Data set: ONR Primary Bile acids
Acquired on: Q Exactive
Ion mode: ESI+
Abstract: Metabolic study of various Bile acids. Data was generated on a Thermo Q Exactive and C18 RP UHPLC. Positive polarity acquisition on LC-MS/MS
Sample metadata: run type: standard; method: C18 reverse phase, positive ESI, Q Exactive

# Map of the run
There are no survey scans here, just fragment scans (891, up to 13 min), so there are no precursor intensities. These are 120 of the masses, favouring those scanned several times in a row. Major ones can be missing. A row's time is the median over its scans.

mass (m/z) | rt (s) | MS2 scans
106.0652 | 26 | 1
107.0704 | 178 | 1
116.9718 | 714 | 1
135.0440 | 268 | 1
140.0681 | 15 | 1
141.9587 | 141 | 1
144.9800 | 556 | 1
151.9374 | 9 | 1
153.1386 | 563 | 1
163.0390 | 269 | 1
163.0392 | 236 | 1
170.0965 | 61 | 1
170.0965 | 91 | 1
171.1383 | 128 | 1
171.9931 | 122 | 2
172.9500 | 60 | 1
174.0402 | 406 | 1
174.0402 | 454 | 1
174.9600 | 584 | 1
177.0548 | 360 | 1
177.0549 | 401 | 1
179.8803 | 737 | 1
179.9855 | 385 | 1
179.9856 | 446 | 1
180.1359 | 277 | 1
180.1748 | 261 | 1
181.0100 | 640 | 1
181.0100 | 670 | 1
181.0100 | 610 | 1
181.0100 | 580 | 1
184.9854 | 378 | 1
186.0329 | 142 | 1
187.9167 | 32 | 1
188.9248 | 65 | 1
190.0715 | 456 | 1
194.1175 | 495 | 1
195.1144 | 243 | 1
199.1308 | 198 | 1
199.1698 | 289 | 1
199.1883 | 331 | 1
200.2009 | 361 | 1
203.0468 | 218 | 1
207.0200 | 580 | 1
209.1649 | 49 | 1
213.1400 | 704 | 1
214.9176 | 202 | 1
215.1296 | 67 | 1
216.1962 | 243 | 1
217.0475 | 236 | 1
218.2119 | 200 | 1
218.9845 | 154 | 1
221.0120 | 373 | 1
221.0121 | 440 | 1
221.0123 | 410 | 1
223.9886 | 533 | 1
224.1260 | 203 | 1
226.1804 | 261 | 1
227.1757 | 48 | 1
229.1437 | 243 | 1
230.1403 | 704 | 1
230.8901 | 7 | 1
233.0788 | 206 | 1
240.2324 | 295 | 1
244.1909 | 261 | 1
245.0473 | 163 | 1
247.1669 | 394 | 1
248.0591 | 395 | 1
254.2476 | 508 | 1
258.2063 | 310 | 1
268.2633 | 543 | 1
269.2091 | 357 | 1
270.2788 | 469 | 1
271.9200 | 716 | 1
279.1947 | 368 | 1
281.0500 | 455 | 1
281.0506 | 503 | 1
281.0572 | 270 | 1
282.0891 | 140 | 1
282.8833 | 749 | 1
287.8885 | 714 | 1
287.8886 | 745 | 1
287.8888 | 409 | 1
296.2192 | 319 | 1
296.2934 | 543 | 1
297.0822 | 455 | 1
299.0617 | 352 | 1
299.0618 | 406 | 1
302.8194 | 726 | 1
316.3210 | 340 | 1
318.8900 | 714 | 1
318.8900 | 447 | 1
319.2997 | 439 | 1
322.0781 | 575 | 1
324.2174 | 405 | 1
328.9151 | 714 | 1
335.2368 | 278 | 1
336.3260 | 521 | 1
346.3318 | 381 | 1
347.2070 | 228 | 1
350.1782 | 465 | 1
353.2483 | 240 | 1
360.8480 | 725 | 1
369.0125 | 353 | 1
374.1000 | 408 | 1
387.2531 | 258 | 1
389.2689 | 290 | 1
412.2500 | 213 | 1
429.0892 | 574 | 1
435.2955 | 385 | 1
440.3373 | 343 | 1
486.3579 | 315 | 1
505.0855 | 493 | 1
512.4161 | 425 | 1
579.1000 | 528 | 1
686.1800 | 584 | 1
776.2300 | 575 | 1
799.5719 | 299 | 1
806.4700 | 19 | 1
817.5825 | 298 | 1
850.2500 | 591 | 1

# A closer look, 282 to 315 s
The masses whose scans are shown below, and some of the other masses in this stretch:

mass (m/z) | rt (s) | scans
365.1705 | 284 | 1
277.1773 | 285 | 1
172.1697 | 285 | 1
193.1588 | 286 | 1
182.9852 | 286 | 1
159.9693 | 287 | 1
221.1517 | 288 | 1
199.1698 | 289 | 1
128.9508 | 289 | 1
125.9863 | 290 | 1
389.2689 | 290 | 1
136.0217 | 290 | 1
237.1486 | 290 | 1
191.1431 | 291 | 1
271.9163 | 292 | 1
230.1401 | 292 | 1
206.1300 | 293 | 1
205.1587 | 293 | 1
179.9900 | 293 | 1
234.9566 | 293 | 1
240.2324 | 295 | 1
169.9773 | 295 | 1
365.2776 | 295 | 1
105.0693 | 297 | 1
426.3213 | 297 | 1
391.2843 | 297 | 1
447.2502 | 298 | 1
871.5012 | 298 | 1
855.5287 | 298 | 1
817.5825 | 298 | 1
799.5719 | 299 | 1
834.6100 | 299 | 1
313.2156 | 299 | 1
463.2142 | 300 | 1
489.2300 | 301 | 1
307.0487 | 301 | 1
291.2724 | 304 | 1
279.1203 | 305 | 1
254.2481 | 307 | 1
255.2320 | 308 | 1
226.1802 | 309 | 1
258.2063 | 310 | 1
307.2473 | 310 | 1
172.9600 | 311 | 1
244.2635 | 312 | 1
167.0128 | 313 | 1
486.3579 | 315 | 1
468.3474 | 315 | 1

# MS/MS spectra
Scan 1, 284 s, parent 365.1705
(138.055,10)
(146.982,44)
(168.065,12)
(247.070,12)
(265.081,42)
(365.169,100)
C14H31NaO7P+; most likely C14H31O7P as [M+Na]+. No structure assigned. This scan alone may not settle the call.
Possible structures for C14H31O7P [M+Na]+ (probability):
bis(2-butoxyethyl) 2-hydroxyethyl phosphate, CCCCOCCOP(=O)(OCCO)OCCOCCCC, p=0.33
something else, p=0.67
Peak formulas, by exact mass:
146.982 C2H5NaO4P+
247.070 C8H17NaO5P+
265.081 C8H19NaO6P+
365.169 precursor

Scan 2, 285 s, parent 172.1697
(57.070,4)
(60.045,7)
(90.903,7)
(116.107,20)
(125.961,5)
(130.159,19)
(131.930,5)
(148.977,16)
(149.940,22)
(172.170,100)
Ion formula C10H22NO+; adduct and structure open.

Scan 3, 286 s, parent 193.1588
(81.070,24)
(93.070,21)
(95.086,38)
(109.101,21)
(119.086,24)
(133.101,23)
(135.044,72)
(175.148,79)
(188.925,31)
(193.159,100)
C13H21O+; most likely C13H20O as [M+H]+. No structure assigned.
Peak formulas, by exact mass:
81.070 C6H9+
93.070 C7H9+
95.086 C7H11+
109.101 C8H13+
119.086 C9H11+
133.101 C10H13+
175.148 C13H19+
193.159 precursor

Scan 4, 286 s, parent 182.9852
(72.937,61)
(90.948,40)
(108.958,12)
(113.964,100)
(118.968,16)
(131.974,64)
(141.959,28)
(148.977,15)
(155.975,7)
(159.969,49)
Reads as inorganic or metal-containing ion.

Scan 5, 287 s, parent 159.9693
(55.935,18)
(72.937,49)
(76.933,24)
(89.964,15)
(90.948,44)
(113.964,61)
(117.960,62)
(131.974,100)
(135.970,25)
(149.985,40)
Reads as inorganic or metal-containing ion.

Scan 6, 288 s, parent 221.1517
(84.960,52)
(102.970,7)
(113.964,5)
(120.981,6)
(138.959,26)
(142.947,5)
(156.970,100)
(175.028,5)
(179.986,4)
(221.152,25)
Tentative composition C12H22NaO2+. Another ion of the same compound would help confirm this. Some main peaks are unassigned, so the spectrum may be mixed.

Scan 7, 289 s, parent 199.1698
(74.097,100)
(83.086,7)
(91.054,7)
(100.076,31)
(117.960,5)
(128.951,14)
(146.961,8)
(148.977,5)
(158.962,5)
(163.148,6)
C12H23O2+; most likely C12H22O2 as [M+H]+. No structure assigned. Some main peaks are unassigned, so the spectrum may be mixed.

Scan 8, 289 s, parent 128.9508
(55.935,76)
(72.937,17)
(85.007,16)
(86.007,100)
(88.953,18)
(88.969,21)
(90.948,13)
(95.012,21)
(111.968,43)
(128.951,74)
Reads as inorganic or metal-containing ion.

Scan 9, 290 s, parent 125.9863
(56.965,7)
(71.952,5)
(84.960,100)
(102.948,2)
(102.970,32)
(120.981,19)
Reads as calcium adduct ion (CaC3H4NO2+).

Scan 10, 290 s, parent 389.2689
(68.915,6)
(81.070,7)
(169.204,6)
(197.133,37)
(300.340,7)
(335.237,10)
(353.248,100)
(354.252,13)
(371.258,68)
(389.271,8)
Ion formula C24H37O4+; adduct and structure open.
Peak formulas, by exact mass:
81.070 C6H9+
197.133 C15H17+
335.237 C24H31O+
353.248 C24H33O2+
371.258 C24H35O3+
389.271 precursor

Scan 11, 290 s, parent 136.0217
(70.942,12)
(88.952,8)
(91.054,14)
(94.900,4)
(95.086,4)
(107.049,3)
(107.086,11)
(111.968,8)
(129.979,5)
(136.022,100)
Tentative composition C7H6NS+. This scan alone may not settle the call.

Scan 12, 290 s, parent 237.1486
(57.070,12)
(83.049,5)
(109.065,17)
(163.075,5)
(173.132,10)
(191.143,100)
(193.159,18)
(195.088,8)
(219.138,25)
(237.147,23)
C14H21O3+; most likely C14H20O3 as [M+H]+. No structure assigned.
Peak formulas, by exact mass:
57.070 C4H9+
83.049 C5H7O+
109.065 C7H9O+
163.075 C10H11O2+
173.132 C13H17+
191.143 C13H19O+
193.159 C13H21O+
219.138 C14H19O2+
237.147 precursor

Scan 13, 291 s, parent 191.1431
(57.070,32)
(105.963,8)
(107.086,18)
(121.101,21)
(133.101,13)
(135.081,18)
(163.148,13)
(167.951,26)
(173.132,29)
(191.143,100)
C13H19O+; most likely C13H18O as [M+H]+. No structure assigned.
Peak formulas, by exact mass:
57.070 C4H9+
107.086 C8H11+
121.101 C9H13+
133.101 C10H13+
135.081 C9H11O+
163.148 C12H19+
173.132 C13H17+
191.143 precursor

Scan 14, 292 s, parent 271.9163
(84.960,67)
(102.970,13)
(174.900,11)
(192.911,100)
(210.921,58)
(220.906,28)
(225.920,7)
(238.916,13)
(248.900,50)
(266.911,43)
Reads as inorganic or metal-containing ion.

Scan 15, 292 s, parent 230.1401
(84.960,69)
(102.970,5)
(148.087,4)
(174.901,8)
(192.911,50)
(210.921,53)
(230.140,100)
Tentative composition C12H16N5+. Some main peaks are unassigned, so the spectrum may be mixed.

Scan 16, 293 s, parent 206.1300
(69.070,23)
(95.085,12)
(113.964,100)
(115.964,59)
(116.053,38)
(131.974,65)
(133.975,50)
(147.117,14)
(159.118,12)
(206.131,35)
Formula: undetermined. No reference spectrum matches.

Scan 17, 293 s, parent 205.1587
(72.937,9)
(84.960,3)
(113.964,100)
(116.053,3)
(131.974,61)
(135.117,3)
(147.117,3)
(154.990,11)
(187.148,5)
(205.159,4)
Ion formula C14H21O+; adduct and structure open. Some main peaks are unassigned, so the spectrum may be mixed.

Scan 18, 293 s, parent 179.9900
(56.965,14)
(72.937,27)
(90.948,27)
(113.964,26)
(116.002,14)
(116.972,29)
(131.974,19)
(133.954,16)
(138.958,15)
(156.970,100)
Reads as inorganic or metal-containing ion.

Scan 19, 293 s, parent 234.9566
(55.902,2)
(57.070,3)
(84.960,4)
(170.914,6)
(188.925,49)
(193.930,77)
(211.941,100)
Reads as inorganic or metal-containing ion.

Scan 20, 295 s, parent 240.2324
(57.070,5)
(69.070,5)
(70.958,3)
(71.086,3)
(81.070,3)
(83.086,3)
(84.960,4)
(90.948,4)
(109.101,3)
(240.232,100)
Tentative composition C15H30NO+.
Peak formulas, by exact mass:
57.070 C4H9+
69.070 C5H9+
71.086 C5H11+
81.070 C6H9+
83.086 C6H11+
109.101 C8H13+
240.232 precursor

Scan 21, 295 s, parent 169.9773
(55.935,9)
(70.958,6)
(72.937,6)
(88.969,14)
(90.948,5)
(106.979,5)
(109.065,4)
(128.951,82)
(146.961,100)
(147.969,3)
Reads as inorganic or metal-containing ion.

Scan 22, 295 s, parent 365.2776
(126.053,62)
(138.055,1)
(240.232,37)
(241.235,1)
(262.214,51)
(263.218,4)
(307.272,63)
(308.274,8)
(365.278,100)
Lauramidopropyl betaine, CCCCCCCCCCCC(=O)NCCC[N+](C)(C)CC(=O)[O-] or a close isomer (C19H38N2O3, [M+Na]+).
Peak formulas, by exact mass:
126.053 C4H9NNaO2+
240.232 C15H30NO+
262.214 C15H29NNaO+
307.272 C17H36N2NaO+
365.278 precursor

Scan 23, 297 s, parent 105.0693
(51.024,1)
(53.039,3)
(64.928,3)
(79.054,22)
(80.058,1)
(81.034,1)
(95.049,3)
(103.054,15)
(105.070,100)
Formula: undetermined. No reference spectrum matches.

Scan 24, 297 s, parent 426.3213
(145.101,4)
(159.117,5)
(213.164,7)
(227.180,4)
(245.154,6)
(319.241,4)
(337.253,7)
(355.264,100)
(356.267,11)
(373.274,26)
[M+NH4]+ of cholic acid (C24H40O5); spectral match. CC(CCC(=O)O)C1CCC2C3C(O)CC4CC(O)CCC4(C)C3CC(O)C12C Regioisomers cannot be ruled out by MS2.
Peak formulas, by exact mass:
145.101 C11H13+
159.117 C12H15+
213.164 C16H21+
227.180 C17H23+
337.253 C24H33O+
355.264 C24H35O2+
373.274 C24H37O3+

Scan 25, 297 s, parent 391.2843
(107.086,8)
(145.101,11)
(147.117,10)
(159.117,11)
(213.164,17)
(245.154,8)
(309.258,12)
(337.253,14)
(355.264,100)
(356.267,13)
C24H40O5, seen as [M+H-H2O]+. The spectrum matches cholic acid, CC(CCC(=O)O)C1CCC2C3C(O)CC4CC(O)CCC4(C)C3CC(O)C12C (MSI level 2). The spectrum does not separate it from 1,3,12-Trihydroxycholan-24-oic acid (CC(CCC(=O)O)C1CCC2C3CCC4CC(O)CC(O)C4(C)C3CC(O)C12C).
Peak formulas, by exact mass:
107.086 C8H11+
145.101 C11H13+
147.117 C11H15+
159.117 C12H15+
213.164 C16H21+
245.154 C16H21O2+
309.258 C23H33+
337.253 C24H33O+
355.264 C24H35O2+

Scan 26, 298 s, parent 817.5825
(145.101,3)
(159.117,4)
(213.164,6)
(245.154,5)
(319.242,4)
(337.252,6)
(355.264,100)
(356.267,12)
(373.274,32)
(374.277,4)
Comes out with scan 24, and the two masses fit one molecule, C24H40O5, as [M+NH4]+ there and [2M+H]+ here. So this ion is probably C48H81O10+.
Peak formulas, by exact mass:
213.164 C16H21+
245.154 C16H21O2+
319.242 C24H31+
337.252 C24H33O+
355.264 C24H35O2+
373.274 C24H37O3+

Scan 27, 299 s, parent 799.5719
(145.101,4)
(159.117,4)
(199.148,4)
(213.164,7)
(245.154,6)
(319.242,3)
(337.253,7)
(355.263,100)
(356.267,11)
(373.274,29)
Ion formula C48H79O9+; adduct and structure open. Another ion of the same compound would help confirm this.
Peak formulas, by exact mass:
159.117 C12H15+
213.164 C16H21+
245.154 C16H21O2+
337.253 C24H33O+
355.263 C24H35O2+
373.274 C24H37O3+

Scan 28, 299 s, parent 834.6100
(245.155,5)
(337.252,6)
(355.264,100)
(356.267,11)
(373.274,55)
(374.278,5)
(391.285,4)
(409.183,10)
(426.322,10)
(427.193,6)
Appears at about the same time as scan 24, and together they fit one molecule, C24H40O5, as [M+NH4]+ there and [2M+NH4]+ here. That would make the ion C48H84NO10+.
Peak formulas, by exact mass:
245.155 C16H21O2+
337.252 C24H33O+
355.264 C24H35O2+
373.274 C24H37O3+
426.322 C24H44NO5+

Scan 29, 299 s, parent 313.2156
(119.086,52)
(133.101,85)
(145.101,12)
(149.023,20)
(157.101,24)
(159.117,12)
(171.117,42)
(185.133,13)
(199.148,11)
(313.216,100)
Tentative composition C21H29O2+.
Peak formulas, by exact mass:
119.086 C9H11+
133.101 C10H13+
145.101 C11H13+
157.101 C12H13+
159.117 C12H15+
171.117 C13H15+
185.133 C14H17+
199.148 C15H19+
313.216 precursor

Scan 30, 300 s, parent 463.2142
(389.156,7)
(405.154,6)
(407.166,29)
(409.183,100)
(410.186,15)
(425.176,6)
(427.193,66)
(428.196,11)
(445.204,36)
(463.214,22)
Precursor loses H2O to 445.204, 2 H2O to 427.193, 3 H2O to 409.183. Candidate ion formulas, none certain: C26H28FN4O3+, score 0.18. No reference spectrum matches.

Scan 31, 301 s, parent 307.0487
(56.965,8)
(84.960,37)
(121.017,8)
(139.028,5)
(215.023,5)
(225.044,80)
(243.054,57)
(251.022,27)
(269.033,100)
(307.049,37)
Reads as metal adduct ion.

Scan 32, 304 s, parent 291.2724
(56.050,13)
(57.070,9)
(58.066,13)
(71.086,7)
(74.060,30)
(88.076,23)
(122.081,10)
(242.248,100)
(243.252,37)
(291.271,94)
C16H36NO3+; most likely C16H35NO3 as [M+H]+. No structure assigned. The selected precursor is its M+1 isotope peak.

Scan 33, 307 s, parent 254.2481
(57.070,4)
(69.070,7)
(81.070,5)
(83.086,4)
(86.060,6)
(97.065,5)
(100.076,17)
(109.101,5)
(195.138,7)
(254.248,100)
Ion formula C16H32NO+; adduct and structure open.
Peak formulas, by exact mass:
57.070 C4H9+
69.070 C5H9+
81.070 C6H9+
83.086 C6H11+
86.060 C4H8NO+
97.065 C6H9O+
100.076 C5H10NO+
109.101 C8H13+
254.248 precursor

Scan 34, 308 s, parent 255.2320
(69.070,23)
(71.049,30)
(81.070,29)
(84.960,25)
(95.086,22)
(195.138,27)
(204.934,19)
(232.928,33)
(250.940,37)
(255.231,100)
Ion formula C16H31O2+; adduct and structure open.
Peak formulas, by exact mass:
69.070 C5H9+
71.049 C4H7O+
81.070 C6H9+
95.086 C7H11+
255.231 precursor

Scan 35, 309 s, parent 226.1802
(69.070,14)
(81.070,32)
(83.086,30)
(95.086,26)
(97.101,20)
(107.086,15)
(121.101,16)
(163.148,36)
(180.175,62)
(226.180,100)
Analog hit: FA 13:1;O2 | [M+H-H2O]+ | delta -0.9840 | +HN -O. (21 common, 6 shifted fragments) That gives C13H24NO2+. Reads as O replaced by NH (such as acid to amide). Treat the relationship as a lead only.
Peak formulas, by exact mass:
69.070 C5H9+
81.070 C6H9+
83.086 C6H11+
95.086 C7H11+
97.101 C7H13+
107.086 C8H11+
121.101 C9H13+
163.148 C12H19+
180.175 C12H22N+
226.180 precursor

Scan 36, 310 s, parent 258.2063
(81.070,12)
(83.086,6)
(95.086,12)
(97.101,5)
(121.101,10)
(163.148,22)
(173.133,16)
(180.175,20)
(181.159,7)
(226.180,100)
C14H28NO3+; most likely C14H27NO3 as [M+H]+. No structure assigned.
Possible structures for C14H27NO3 [M+H]+ (probability):
COC(=O)CCCCCCCCCCCC(N)=O (in silico), p=0.09
14-amino-14-oxotetradecanoic acid, NC(=O)CCCCCCCCCCCCC(=O)O (in silico), p=0.03
something else, p=0.88
Peak formulas, by exact mass:
81.070 C6H9+
83.086 C6H11+
95.086 C7H11+
97.101 C7H13+
121.101 C9H13+
163.148 C12H19+
173.133 C13H17+
180.175 C12H22N+
181.159 C12H21O+
226.180 C13H24NO2+

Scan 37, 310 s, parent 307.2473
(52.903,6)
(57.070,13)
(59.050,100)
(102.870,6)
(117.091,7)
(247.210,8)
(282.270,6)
C16H35O5+; most likely C16H34O5 as [M+H]+. No structure assigned.
Peak formulas, by exact mass:
57.070 C4H9+
59.050 C3H7O+
117.091 C6H13O2+

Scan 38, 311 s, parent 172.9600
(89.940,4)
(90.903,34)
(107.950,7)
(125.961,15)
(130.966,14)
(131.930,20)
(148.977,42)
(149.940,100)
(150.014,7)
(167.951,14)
Reads as inorganic or metal-containing ion.

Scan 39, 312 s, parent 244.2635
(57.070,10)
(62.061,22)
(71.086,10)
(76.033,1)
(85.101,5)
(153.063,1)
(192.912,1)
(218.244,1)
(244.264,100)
Ion formula C15H34NO+; adduct and structure open.
Peak formulas, by exact mass:
57.070 C4H9+
62.061 C2H8NO+
71.086 C5H11+
85.101 C6H13+
244.264 precursor

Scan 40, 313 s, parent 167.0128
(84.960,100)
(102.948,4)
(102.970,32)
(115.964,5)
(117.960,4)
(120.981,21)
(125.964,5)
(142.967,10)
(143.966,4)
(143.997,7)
Reads as inorganic or metal-containing ion.

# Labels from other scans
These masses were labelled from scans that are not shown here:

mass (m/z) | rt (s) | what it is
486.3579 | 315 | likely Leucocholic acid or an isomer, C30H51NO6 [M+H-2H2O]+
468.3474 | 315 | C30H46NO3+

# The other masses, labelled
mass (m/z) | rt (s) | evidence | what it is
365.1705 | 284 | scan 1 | probably C14H31O7P [M+Na]+
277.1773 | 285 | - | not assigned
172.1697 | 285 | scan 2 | probably C10H22NO+
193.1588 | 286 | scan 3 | probably C13H20O [M+H]+
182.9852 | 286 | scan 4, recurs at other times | probably an inorganic or metal-containing ion (perhaps background, or a peak's tail)
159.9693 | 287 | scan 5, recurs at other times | probably an inorganic or metal-containing ion (perhaps background, or a peak's tail)
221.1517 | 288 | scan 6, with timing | probably [M+Na]+ of the molecule that gives 199.1698 (C12H22O2)
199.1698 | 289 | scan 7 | probably C12H22O2 [M+H]+ (the spectrum may be mixed)
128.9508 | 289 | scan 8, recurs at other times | probably an inorganic or metal-containing ion (perhaps background, or a peak's tail)
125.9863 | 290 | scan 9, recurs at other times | probably a calcium adduct ion (perhaps background, or a peak's tail)
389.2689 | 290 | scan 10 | C24H37O4+
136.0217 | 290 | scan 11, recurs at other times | tentatively C7H6NS+ (perhaps background, or a peak's tail)
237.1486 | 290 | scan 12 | probably C14H20O3 [M+H]+
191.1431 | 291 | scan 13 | probably C13H18O [M+H]+
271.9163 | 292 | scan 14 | probably an inorganic or metal-containing ion
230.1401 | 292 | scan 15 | tentatively C12H16N5+ (the spectrum may be mixed)
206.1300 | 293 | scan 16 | not assigned
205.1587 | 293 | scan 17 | probably C14H21O+ (the spectrum may be mixed)
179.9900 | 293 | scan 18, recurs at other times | probably an inorganic or metal-containing ion (perhaps background, or a peak's tail)
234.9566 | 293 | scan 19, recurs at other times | probably an inorganic or metal-containing ion (perhaps background, or a peak's tail)
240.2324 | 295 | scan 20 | tentatively C15H30NO+
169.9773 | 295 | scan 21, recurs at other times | probably an inorganic or metal-containing ion (perhaps background, or a peak's tail)
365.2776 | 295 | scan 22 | Lauramidopropyl betaine or an isomer, C19H38N2O3 [M+Na]+, usually a lab contaminant
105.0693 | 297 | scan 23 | not assigned
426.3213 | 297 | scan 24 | putatively cholic acid, C24H40O5 [M+NH4]+
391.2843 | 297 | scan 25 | putatively cholic acid or an isomer, C24H40O5 [M+H-H2O]+
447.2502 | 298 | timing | probably [M+K]+ of the molecule that gives 426.3213 (putatively cholic acid)
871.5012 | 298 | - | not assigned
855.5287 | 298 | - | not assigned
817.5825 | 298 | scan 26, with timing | probably [2M+H]+ of the molecule that gives 426.3213 (putatively cholic acid)
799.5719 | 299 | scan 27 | probably C48H79O9+
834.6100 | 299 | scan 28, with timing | probably [2M+NH4]+ of the molecule that gives 426.3213 (putatively cholic acid)
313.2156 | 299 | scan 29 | tentatively C21H29O2+
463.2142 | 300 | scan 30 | not assigned
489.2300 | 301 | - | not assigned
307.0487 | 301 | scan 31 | probably a metal adduct ion
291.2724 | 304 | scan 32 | perhaps an isotope peak of C16H36NO3+
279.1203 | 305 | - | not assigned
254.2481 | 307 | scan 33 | C16H32NO+
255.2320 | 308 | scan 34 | C16H31O2+
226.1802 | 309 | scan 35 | C13H24NO2+
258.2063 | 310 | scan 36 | probably C14H27NO3 [M+H]+
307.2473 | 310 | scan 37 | probably C16H34O5 [M+H]+
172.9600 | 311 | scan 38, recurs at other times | probably an inorganic or metal-containing ion (perhaps background, or a peak's tail)
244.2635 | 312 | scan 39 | C15H34NO+
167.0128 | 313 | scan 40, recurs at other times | probably an inorganic or metal-containing ion (perhaps background, or a peak's tail)

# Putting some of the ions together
- At 289 s, 2 masses probably come from one molecule, C12H22O2: 199.1698 [M+H]+ and 221.1517 [M+Na]+.
- At 297 s, 4 masses probably come from one molecule, putatively cholic acid (C24H40O5): 426.3213 [M+NH4]+, 447.2502 [M+K]+, 817.5825 [2M+H]+ and 834.6100 [2M+NH4]+.